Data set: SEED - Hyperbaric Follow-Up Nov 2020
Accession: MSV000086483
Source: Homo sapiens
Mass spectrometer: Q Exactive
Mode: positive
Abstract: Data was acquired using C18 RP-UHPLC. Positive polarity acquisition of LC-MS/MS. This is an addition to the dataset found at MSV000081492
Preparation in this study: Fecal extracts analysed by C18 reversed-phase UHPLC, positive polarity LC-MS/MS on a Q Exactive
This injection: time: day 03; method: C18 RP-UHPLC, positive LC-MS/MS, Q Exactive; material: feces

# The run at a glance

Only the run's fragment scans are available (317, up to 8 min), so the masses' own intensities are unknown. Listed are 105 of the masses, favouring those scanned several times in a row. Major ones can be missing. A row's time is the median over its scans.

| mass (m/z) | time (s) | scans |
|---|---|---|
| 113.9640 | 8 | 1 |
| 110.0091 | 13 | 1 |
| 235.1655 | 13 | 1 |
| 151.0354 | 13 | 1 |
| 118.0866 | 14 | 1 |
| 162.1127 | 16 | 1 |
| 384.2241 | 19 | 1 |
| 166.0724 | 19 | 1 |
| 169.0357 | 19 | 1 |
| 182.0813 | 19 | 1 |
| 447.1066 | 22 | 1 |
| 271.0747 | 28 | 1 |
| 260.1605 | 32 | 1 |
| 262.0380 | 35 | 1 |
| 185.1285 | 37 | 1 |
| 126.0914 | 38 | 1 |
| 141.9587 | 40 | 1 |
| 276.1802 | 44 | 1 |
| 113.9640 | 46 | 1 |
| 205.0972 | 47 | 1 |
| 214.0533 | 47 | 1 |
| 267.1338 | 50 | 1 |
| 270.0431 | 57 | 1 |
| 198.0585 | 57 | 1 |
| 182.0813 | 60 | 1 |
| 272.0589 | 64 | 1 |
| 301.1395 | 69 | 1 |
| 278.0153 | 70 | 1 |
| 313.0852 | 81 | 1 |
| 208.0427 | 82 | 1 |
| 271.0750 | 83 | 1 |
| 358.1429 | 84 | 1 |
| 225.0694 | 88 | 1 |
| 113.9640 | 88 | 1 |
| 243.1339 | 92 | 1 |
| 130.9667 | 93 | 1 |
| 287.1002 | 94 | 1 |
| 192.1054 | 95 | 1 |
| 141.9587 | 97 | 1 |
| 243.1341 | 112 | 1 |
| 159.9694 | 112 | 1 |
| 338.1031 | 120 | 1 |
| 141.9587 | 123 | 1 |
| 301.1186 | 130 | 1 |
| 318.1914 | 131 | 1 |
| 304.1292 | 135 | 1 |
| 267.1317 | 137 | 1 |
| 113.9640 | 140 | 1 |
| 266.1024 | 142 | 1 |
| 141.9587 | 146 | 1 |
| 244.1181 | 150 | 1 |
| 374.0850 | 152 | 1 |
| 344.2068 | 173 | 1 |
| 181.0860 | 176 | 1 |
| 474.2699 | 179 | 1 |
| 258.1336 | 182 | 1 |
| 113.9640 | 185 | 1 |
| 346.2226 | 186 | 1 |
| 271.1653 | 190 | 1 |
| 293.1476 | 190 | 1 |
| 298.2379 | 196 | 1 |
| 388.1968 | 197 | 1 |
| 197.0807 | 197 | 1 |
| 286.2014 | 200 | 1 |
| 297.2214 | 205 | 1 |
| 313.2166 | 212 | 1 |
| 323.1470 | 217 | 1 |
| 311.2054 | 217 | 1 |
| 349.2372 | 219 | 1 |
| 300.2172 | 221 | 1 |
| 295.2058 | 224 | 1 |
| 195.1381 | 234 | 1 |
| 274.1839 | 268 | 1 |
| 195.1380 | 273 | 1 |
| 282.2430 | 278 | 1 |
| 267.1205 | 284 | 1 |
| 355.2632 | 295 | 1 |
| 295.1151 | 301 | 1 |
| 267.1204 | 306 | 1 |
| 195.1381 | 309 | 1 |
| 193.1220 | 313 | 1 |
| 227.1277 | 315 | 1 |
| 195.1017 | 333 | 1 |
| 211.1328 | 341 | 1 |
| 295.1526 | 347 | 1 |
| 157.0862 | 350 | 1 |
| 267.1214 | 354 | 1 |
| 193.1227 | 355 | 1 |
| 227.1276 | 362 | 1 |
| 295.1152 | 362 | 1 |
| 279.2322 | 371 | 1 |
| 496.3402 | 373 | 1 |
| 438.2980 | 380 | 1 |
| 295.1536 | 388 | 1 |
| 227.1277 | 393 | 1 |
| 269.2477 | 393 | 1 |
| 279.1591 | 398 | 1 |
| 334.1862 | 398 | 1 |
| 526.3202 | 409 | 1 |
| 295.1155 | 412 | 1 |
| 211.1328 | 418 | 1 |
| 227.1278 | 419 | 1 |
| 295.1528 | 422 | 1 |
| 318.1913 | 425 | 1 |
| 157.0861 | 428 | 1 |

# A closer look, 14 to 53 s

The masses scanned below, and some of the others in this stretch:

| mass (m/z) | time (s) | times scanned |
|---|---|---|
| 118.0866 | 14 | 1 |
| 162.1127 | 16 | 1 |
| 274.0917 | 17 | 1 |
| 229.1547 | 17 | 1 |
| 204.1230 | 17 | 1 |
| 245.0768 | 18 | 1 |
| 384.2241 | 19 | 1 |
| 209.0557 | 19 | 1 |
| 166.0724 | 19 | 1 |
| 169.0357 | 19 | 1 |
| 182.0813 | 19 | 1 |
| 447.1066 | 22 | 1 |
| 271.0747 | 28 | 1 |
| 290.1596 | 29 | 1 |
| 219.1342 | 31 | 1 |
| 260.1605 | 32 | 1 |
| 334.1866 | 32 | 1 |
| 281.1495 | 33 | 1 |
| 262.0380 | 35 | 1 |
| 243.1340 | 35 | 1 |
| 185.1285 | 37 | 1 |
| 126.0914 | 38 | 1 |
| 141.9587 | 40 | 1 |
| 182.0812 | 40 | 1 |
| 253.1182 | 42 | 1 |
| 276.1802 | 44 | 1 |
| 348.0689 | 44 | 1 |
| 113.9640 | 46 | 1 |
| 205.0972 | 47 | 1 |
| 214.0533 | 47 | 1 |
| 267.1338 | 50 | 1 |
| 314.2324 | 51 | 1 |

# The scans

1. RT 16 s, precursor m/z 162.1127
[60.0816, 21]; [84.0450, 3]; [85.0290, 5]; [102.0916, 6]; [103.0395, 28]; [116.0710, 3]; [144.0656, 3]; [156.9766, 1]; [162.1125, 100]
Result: The ion is C7H16NO3+. Estimated probability 1.00.
Annotated peaks:
  60.0816 C3H10N+
  84.0450 C4H6NO+
  85.0290 C4H5O2+
  102.0916 C5H12NO+ loss of C2H4O2
  103.0395 C4H7O3+ loss of C3H9N
  116.0710 C5H10NO2+ loss of C2H6O
  162.1125 precursor

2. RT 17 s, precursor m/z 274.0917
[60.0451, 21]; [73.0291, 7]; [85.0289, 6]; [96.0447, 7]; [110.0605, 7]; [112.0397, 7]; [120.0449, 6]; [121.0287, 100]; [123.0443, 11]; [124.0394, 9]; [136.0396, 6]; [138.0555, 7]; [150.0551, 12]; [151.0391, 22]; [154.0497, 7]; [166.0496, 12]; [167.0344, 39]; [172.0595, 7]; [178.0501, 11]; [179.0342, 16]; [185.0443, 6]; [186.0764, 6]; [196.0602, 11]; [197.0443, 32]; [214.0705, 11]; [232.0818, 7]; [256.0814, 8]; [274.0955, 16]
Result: Likely formula C11H19NO9 ([M+H-2H2O]+, ion C11H16NO7+). Estimated probability 0.90. Class: Organooxygen compounds.
Annotated peaks:
  60.0451 C2H6NO+
  73.0291 C3H5O2+
  85.0289 C4H5O2+
  96.0447 C5H6NO+
  110.0605 C6H8NO+
  112.0397 C5H6NO2+
  120.0449 C7H6NO+
  121.0287 C7H5O2+
  123.0443 C7H7O2+
  124.0394 C6H6NO2+
  136.0396 C7H6NO2+
  138.0555 C7H8NO2+
  150.0551 C8H8NO2+
  151.0391 C8H7O3+
  154.0497 C7H8NO3+
  166.0496 C8H8NO3+
  167.0344 C8H7O4+
  178.0501 C9H8NO3+
  179.0342 C9H7O4+
  185.0443 C8H9O5+ loss of C3H7NO2
  186.0764 C8H12NO4+ loss of C3H4O3
  196.0602 C9H10NO4+ loss of C2H6O3
  197.0443 C9H9O5+ loss of C2H7NO2
  214.0705 C9H12NO5+ loss of C2H4O2
  232.0818 C9H14NO6+ loss of C2H2O
  256.0814 C11H14NO6+ loss of H2O
  274.0955 precursor

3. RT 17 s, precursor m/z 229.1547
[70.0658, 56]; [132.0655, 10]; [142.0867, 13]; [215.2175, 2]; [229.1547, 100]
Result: The ion is C11H21N2O3+. Estimated probability 0.99.
Annotated peaks:
  70.0658 C4H8N+
  132.0655 C5H10NO3+ loss of C6H11N
  142.0867 C7H12NO2+ loss of C4H9NO
  229.1547 precursor

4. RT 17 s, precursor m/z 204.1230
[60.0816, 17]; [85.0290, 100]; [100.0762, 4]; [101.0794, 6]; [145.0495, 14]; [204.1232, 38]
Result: The ion is C9H18NO4+. Estimated probability 1.00. Class: Carboxylic acids and derivatives.
Annotated peaks:
  60.0816 C3H10N+
  85.0290 C4H5O2+
  100.0762 C5H10NO+
  145.0495 C6H9O4+ loss of C3H9N
  204.1232 precursor

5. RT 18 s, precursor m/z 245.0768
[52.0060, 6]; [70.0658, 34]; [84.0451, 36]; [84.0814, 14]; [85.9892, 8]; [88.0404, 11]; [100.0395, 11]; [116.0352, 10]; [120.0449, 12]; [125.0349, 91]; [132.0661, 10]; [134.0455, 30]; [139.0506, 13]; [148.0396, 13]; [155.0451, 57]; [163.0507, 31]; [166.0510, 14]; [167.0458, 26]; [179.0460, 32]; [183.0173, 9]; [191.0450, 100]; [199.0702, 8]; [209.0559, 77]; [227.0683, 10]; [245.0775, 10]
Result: C9H12N2O6, [M+H]+: Pseudouridine or an isomer (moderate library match). OCC1OC(c2cnc(O)nc2O)C(O)C1O. Class: Nucleoside and nucleotide analogues.
Annotated peaks:
  84.0451 C4H6NO+
  100.0395 C4H6NO2+
  120.0449 C7H6NO+
  125.0349 C5H5N2O2+
  139.0506 C6H7N2O2+
  148.0396 C8H6NO2+
  155.0451 C6H7N2O3+ loss of C3H6O3
  163.0507 C8H7N2O2+
  166.0510 C8H8NO3+ loss of CH5NO3
  167.0458 C7H7N2O3+ loss of C2H6O3
  179.0460 C8H7N2O3+
  191.0450 C9H7N2O3+ loss of 3 H2O
  209.0559 C9H9N2O4+ loss of 2 H2O
  245.0775 precursor

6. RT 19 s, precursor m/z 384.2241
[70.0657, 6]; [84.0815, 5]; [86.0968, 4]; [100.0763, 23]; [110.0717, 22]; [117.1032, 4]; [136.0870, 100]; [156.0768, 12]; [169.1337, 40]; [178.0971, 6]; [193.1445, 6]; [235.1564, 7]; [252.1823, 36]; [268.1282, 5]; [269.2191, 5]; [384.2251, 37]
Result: Losses from the precursor: C5H8O4 to 252.1823. Ranked ion formulas (unconfirmed): C17H30N5O5+, score 0.65. If right, neutral C17H29N5O5, [M+H]+. Under C17H30N5O5+: fragments: 252.1823 C12H22N5O+, 235.1564 C12H19N4O+, 178.0971 C9H12N3O+, 169.1337 C9H17N2O+, 156.0768 C6H10N3O2+, 136.0870 C7H10N3+, 117.1032 C5H13N2O+, 110.0717 C5H8N3+, 100.0763 C5H10NO+, 86.0968 C5H12N+, 84.0815 C5H10N+, 70.0657 C4H8N+. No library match.

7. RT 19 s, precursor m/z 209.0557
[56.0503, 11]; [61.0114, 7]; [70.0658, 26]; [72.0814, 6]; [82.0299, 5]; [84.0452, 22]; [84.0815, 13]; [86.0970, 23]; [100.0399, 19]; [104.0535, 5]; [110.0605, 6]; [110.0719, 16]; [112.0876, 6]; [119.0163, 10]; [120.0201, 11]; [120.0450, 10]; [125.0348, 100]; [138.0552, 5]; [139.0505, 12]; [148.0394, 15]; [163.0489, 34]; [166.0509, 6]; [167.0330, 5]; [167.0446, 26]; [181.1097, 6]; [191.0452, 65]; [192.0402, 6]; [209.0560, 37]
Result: Comes out with scan 5, and the two masses fit one molecule, C9H12N2O6, as [M+H]+ there and [M+H-2H2O]+ here. The ion is then C9H9N2O4+.
Annotated peaks:
  56.0503 C3H6N+
  82.0299 C4H4NO+
  84.0452 C4H6NO+
  100.0399 C4H6NO2+
  110.0605 C6H8NO+ loss of C3HNO3
  120.0201 C7H4O2+•
  120.0450 C7H6NO+ loss of C2H3NO3
  125.0348 C5H5N2O2+ loss of C4H4O2
  138.0552 C7H8NO2+ loss of C2HNO2
  139.0505 C6H7N2O2+ loss of C3H2O2
  148.0394 C8H6NO2+ loss of CH3NO2
  166.0509 C8H8NO3+ loss of HNCO
  167.0446 C7H7N2O3+ loss of C2H2O
  191.0452 C9H7N2O3+ loss of H2O
  209.0560 precursor

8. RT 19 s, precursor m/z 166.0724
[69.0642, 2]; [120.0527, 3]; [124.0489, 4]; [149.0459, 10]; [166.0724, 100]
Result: Likely formula C6H7N5O ([M+H]+, ion C6H8N5O+). Estimated probability 0.98.
Annotated peaks:
  149.0459 C6H5N4O+ loss of NH3
  166.0724 precursor
Possible structures for C6H7N5O [M+H]+ (probability):
  7-MeG, Cn1cnc2nc(N)nc(O)c21 0.32
  9-Methylguanine, Cn1cnc2c(O)nc(N)nc21 0.20
  2-Pyrazinoylguanidine, NC(N)=NC(=O)c1cnccn1 0.07
  none of these 0.41

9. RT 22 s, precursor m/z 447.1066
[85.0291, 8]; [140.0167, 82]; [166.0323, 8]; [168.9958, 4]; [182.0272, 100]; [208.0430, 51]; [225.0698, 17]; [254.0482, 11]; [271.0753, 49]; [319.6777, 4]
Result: Likely formula C17H22N2O10S ([M+H]+, ion C17H23N2O10S+). Estimated probability 0.97. Class: Carboxylic acids and derivatives.
Annotated peaks:
  85.0291 C4H5O2+
  140.0167 C6H6NOS+
  166.0323 C8H8NOS+
  168.9958 C7H5O3S+
  182.0272 C8H8NO2S+
  208.0430 C10H10NO2S+
  225.0698 C10H13N2O2S+
  254.0482 C11H12NO4S+
  271.0753 C11H15N2O4S+
Possible structures for C17H22N2O10S [M+H]+ (probability):
  CC(=O)Nc1ccc(OC2OC(C(=O)O)C(O)C(O)C2O)c(SCC(N)C(=O)O)c1 (in silico) 0.09
  CC(=O)Nc1ccc(O)c(SCC(N)C(=O)OC2OC(C(=O)O)C(O)C(O)C2O)c1 (in silico) 0.03
  none of these 0.88

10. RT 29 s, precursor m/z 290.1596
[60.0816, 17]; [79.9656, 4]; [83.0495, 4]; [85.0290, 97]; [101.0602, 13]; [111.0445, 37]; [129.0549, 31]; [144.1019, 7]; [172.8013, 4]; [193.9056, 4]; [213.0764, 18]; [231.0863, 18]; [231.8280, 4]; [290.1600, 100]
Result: [M+H]+ of CAR 6:1;O2, C13H23NO6; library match, given at the level the spectrum supports. The places of the oxygens and of any double bond are not determined. Belongs to acylcarnitine.
Annotated peaks:
  60.0816 C3H10N+
  83.0495 C5H7O+
  85.0290 C4H5O2+
  101.0602 C5H9O2+
  111.0445 C6H7O2+
  129.0549 C6H9O3+
  144.1019 C7H14NO2+
  213.0764 C10H13O5+
  231.0863 C10H15O6+ loss of C3H9N
  290.1600 precursor

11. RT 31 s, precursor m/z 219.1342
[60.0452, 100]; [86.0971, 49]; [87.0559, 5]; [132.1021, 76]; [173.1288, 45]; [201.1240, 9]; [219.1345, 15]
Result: Level 2: Serylleucine | C9H18N2O4 | [M+H]+ | CC(C)CC(NC(=O)C(N)CO)C(=O)O No standard was run, so an isomer is possible. (Organic acids and derivatives > Carboxylic acids and derivatives).
Annotated peaks:
  60.0452 C2H6NO+
  86.0971 C5H12N+
  87.0559 C3H7N2O+
  132.1021 C6H14NO2+ loss of C3H5NO2
  173.1288 C8H17N2O2+ loss of CH2O2
  201.1240 C9H17N2O3+ loss of H2O
  219.1345 precursor

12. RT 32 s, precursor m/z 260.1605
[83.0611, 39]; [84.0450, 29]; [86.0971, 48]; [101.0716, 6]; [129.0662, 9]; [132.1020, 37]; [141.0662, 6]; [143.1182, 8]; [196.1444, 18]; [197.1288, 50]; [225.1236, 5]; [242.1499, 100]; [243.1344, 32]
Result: Likely formula C11H21N3O4 ([M+H]+, ion C11H22N3O4+). Estimated probability 0.99. Class: Carboxylic acids and derivatives.
Annotated peaks:
  83.0611 C4H7N2+
  84.0450 C4H6NO+
  86.0971 C5H12N+
  101.0716 C4H9N2O+
  129.0662 C5H9N2O2+
  132.1020 C6H14NO2+
  141.0662 C6H9N2O2+
  143.1182 C7H15N2O+
  196.1444 C10H18N3O+ loss of CH2O2 + H2O
  197.1288 C10H17N2O2+ loss of CH5NO2
  225.1236 C11H17N2O3+ loss of H2O + NH3
  242.1499 C11H20N3O3+ loss of H2O
  243.1344 C11H19N2O4+ loss of NH3
Possible structures for C11H21N3O4 [M+H]+ (probability):
  Gln-Ile, CCC(C)C(NC(=O)C(N)CCC(N)=O)C(=O)O 0.10
  Gln-Leu, CC(C)CC(NC(=O)C(N)CCC(N)=O)C(=O)O 0.06
  none of these 0.84

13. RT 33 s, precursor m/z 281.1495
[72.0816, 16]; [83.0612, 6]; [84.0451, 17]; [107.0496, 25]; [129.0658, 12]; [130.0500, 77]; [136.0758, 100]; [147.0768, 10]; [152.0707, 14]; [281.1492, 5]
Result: [M+H]+ of C14H20N2O4; probably Tyrosyl-Valine, CC(C)C(NC(=O)C(N)Cc1ccc(O)cc1)C(=O)O or a near isomer. Estimated probability 0.77. Class: Carboxylic acids and derivatives.
Annotated peaks:
  72.0816 C4H10N+
  83.0612 C4H7N2+
  84.0451 C4H6NO+
  107.0496 C7H7O+
  129.0658 C5H9N2O2+
  130.0500 C5H8NO3+
  136.0758 C8H10NO+
  147.0768 C5H11N2O3+
  152.0707 C8H10NO2+
  281.1492 precursor
Possible structures for C14H20N2O4 [M+H]+ (probability):
  Tyrosyl-Valine, CC(C)C(NC(=O)C(N)Cc1ccc(O)cc1)C(=O)O 0.29
  none of these 0.71

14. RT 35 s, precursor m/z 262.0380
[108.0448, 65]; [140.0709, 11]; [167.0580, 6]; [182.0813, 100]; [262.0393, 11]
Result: Likely formula C9H11NO6S ([M+H]+, ion C9H12NO6S+). Estimated probability 1.00. Class: Organic sulfuric acids and derivatives.
Annotated peaks:
  108.0448 C6H6NO+
  140.0709 C7H10NO2+
  182.0813 C9H12NO3+ loss of SO3
  262.0393 precursor
Possible structures for C9H11NO6S [M+H]+ (probability):
  (4-acetamido-2-methoxyphenyl) hydrogen sulfate, COc1cc(NC(C)=O)ccc1OS(=O)(=O)O 0.44
  COc1ccc(NC(C)=O)cc1OS(=O)(=O)O (in silico) 0.08
  none of these 0.48

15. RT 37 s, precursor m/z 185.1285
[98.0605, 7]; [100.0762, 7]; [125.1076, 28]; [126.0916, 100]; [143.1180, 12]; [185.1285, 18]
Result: The ion is C9H17N2O2+. Estimated probability 1.00. Class: Pyrrolidines.
Annotated peaks:
  98.0605 C5H8NO+ loss of C4H9NO
  100.0762 C5H10NO+ loss of C4H7NO
  125.1076 C7H13N2+ loss of C2H4O2
  126.0916 C7H12NO+ loss of C2H5NO
  143.1180 C7H15N2O+ loss of C2H2O
  185.1285 precursor

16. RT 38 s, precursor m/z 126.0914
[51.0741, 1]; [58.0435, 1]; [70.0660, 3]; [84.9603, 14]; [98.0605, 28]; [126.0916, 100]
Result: The ion is C7H12NO+. Possibly formed in the source. Estimated probability 0.98.
Annotated peaks:
  70.0660 C4H8N+ loss of C3H4O
  98.0605 C5H8NO+ loss of C2H4
  126.0916 precursor

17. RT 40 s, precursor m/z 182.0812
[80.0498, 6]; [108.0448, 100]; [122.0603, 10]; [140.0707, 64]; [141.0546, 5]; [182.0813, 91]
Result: The ion is C9H12NO3+. Possibly formed in the source. Estimated probability 1.00.
Annotated peaks:
  80.0498 C5H6N+
  108.0448 C6H6NO+ loss of C3H6O2
  122.0603 C7H8NO+ loss of C2H4O2
  140.0707 C7H10NO2+ loss of C2H2O
  141.0546 C7H9O3+ loss of C2H3N
  182.0813 precursor

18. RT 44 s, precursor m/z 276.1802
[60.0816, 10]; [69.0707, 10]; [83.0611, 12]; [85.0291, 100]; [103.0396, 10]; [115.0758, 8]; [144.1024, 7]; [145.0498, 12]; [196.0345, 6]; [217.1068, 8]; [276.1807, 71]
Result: Level 3: CAR 6:0;O | C13H25NO5 | [M+H]+.
Annotated peaks:
  60.0816 C3H10N+
  69.0707 C5H9+
  85.0291 C4H5O2+
  103.0396 C4H7O3+
  115.0758 C6H11O2+
  144.1024 C7H14NO2+
  145.0498 C6H9O4+
  217.1068 C10H17O5+ loss of C3H9N
  276.1807 precursor

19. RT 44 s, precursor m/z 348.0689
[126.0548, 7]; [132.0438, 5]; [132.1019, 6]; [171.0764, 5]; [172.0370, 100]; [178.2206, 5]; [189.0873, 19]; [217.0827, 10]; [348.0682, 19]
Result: Likely formula C14H15NO8 ([M+Na]+, ion C14H15NNaO8+). Estimated probability 0.80.
Annotated peaks:
  126.0548 C6H8NO2+
  132.0438 C8H6NO+
  172.0370 C8H7NNaO2+
  348.0682 precursor
Possible structures for C14H15NO8 [M+Na]+ (probability):
  Dihyroxy-1H-indole glucuronide I, O=C(O)C1OC(Oc2cc3[nH]ccc3cc2O)C(O)C(O)C1O 0.08
  O=C1Nc2ccccc2C1OC1OC(C(=O)O)C(O)C(O)C1O (in silico) 0.05
  none of these 0.87

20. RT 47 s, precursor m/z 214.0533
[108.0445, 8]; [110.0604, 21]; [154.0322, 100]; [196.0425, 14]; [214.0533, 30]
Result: [M+H]+ of C9H11NO3S; best candidate, uncertain: N-(4-hydroxy-3-methylsulfinylphenyl)acetamide, CC(=O)Nc1ccc(O)c(S(C)=O)c1. Estimated probability 0.66.
Annotated peaks:
  108.0445 C6H6NO+
  110.0604 C6H8NO+
  154.0322 C7H8NOS+ loss of C2H4O2
  196.0425 C9H10NO2S+ loss of H2O
  214.0533 precursor
Possible structures for C9H11NO3S [M+H]+ (probability):
  N-(4-hydroxy-3-methylsulfinylphenyl)acetamide, CC(=O)Nc1ccc(O)c(S(C)=O)c1 0.66
  none of these 0.34

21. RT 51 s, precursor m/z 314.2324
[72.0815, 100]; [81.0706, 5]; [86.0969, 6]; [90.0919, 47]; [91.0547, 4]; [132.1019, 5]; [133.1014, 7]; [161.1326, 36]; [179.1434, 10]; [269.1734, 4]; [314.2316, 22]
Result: The ion is C17H32NO4+. Estimated probability 1.00.
Annotated peaks:
  72.0815 C4H10N+
  81.0706 C6H9+
  86.0969 C5H12N+
  90.0919 C4H12NO+
  91.0547 C7H7+
  132.1019 C6H14NO2+
  133.1014 C10H13+
  161.1326 C12H17+
  179.1434 C12H19O+
  314.2316 precursor

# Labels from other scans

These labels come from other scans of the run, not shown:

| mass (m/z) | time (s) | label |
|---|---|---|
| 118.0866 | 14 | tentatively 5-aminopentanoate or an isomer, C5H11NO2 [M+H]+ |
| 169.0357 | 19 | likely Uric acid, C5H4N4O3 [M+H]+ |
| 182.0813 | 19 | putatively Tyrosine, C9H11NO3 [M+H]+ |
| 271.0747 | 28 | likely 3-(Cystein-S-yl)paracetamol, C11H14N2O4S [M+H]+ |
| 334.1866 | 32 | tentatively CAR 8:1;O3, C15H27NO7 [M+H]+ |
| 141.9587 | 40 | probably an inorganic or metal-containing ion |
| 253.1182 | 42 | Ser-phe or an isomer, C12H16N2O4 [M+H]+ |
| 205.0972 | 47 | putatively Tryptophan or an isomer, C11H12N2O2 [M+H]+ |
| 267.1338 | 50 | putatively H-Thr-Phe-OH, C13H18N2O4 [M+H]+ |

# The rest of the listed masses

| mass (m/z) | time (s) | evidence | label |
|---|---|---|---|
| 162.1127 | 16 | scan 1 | C7H16NO3+ |
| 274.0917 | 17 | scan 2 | probably C11H19NO9 [M+H-2H2O]+ |
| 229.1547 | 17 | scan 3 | C11H21N2O3+ |
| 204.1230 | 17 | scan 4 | C9H18NO4+ |
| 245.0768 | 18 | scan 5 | tentatively Pseudouridine or an isomer, C9H12N2O6 [M+H]+ |
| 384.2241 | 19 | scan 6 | no label |
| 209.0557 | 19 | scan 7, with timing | probably [M+H-2H2O]+ of the molecule that gives 245.0768 (tentatively Pseudouridine or an isomer) |
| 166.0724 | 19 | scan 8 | probably C6H7N5O [M+H]+ |
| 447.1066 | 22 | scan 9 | probably C17H22N2O10S [M+H]+ |
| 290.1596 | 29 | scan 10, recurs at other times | putatively CAR 6:1;O2, C13H23NO6 [M+H]+ (perhaps background, or a peak's tail) |
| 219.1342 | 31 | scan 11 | putatively Serylleucine or an isomer, C9H18N2O4 [M+H]+ |
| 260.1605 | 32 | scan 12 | probably C11H21N3O4 [M+H]+ |
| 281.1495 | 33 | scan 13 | likely Tyrosyl-Valine or an isomer, C14H20N2O4 [M+H]+ |
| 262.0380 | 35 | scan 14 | probably C9H11NO6S [M+H]+ |
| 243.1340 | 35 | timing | probably [M+H-NH3]+ of the molecule that gives 260.1605 (C11H21N3O4) |
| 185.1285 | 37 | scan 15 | C9H17N2O2+ |
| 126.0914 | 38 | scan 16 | C7H12NO+ |
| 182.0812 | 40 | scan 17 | C9H12NO3+ |
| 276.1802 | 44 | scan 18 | CAR 6:0;O, C13H25NO5 [M+H]+ |
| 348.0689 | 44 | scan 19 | probably C14H15NO8 [M+Na]+ |
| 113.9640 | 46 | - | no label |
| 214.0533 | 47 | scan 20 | tentatively N-(4-hydroxy-3-methylsulfinylphenyl)acetamide, C9H11NO3S [M+H]+ |
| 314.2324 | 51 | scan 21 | C17H32NO4+ |

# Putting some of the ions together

- At 18 s, 2 masses probably come from one molecule, tentatively Pseudouridine or an isomer (C9H12N2O6): 245.0768 [M+H]+ and 209.0557 [M+H-2H2O]+.
- At 32 s, 2 masses probably come from one molecule, C11H21N3O4: 260.1605 [M+H]+ and 243.1340 [M+H-NH3]+.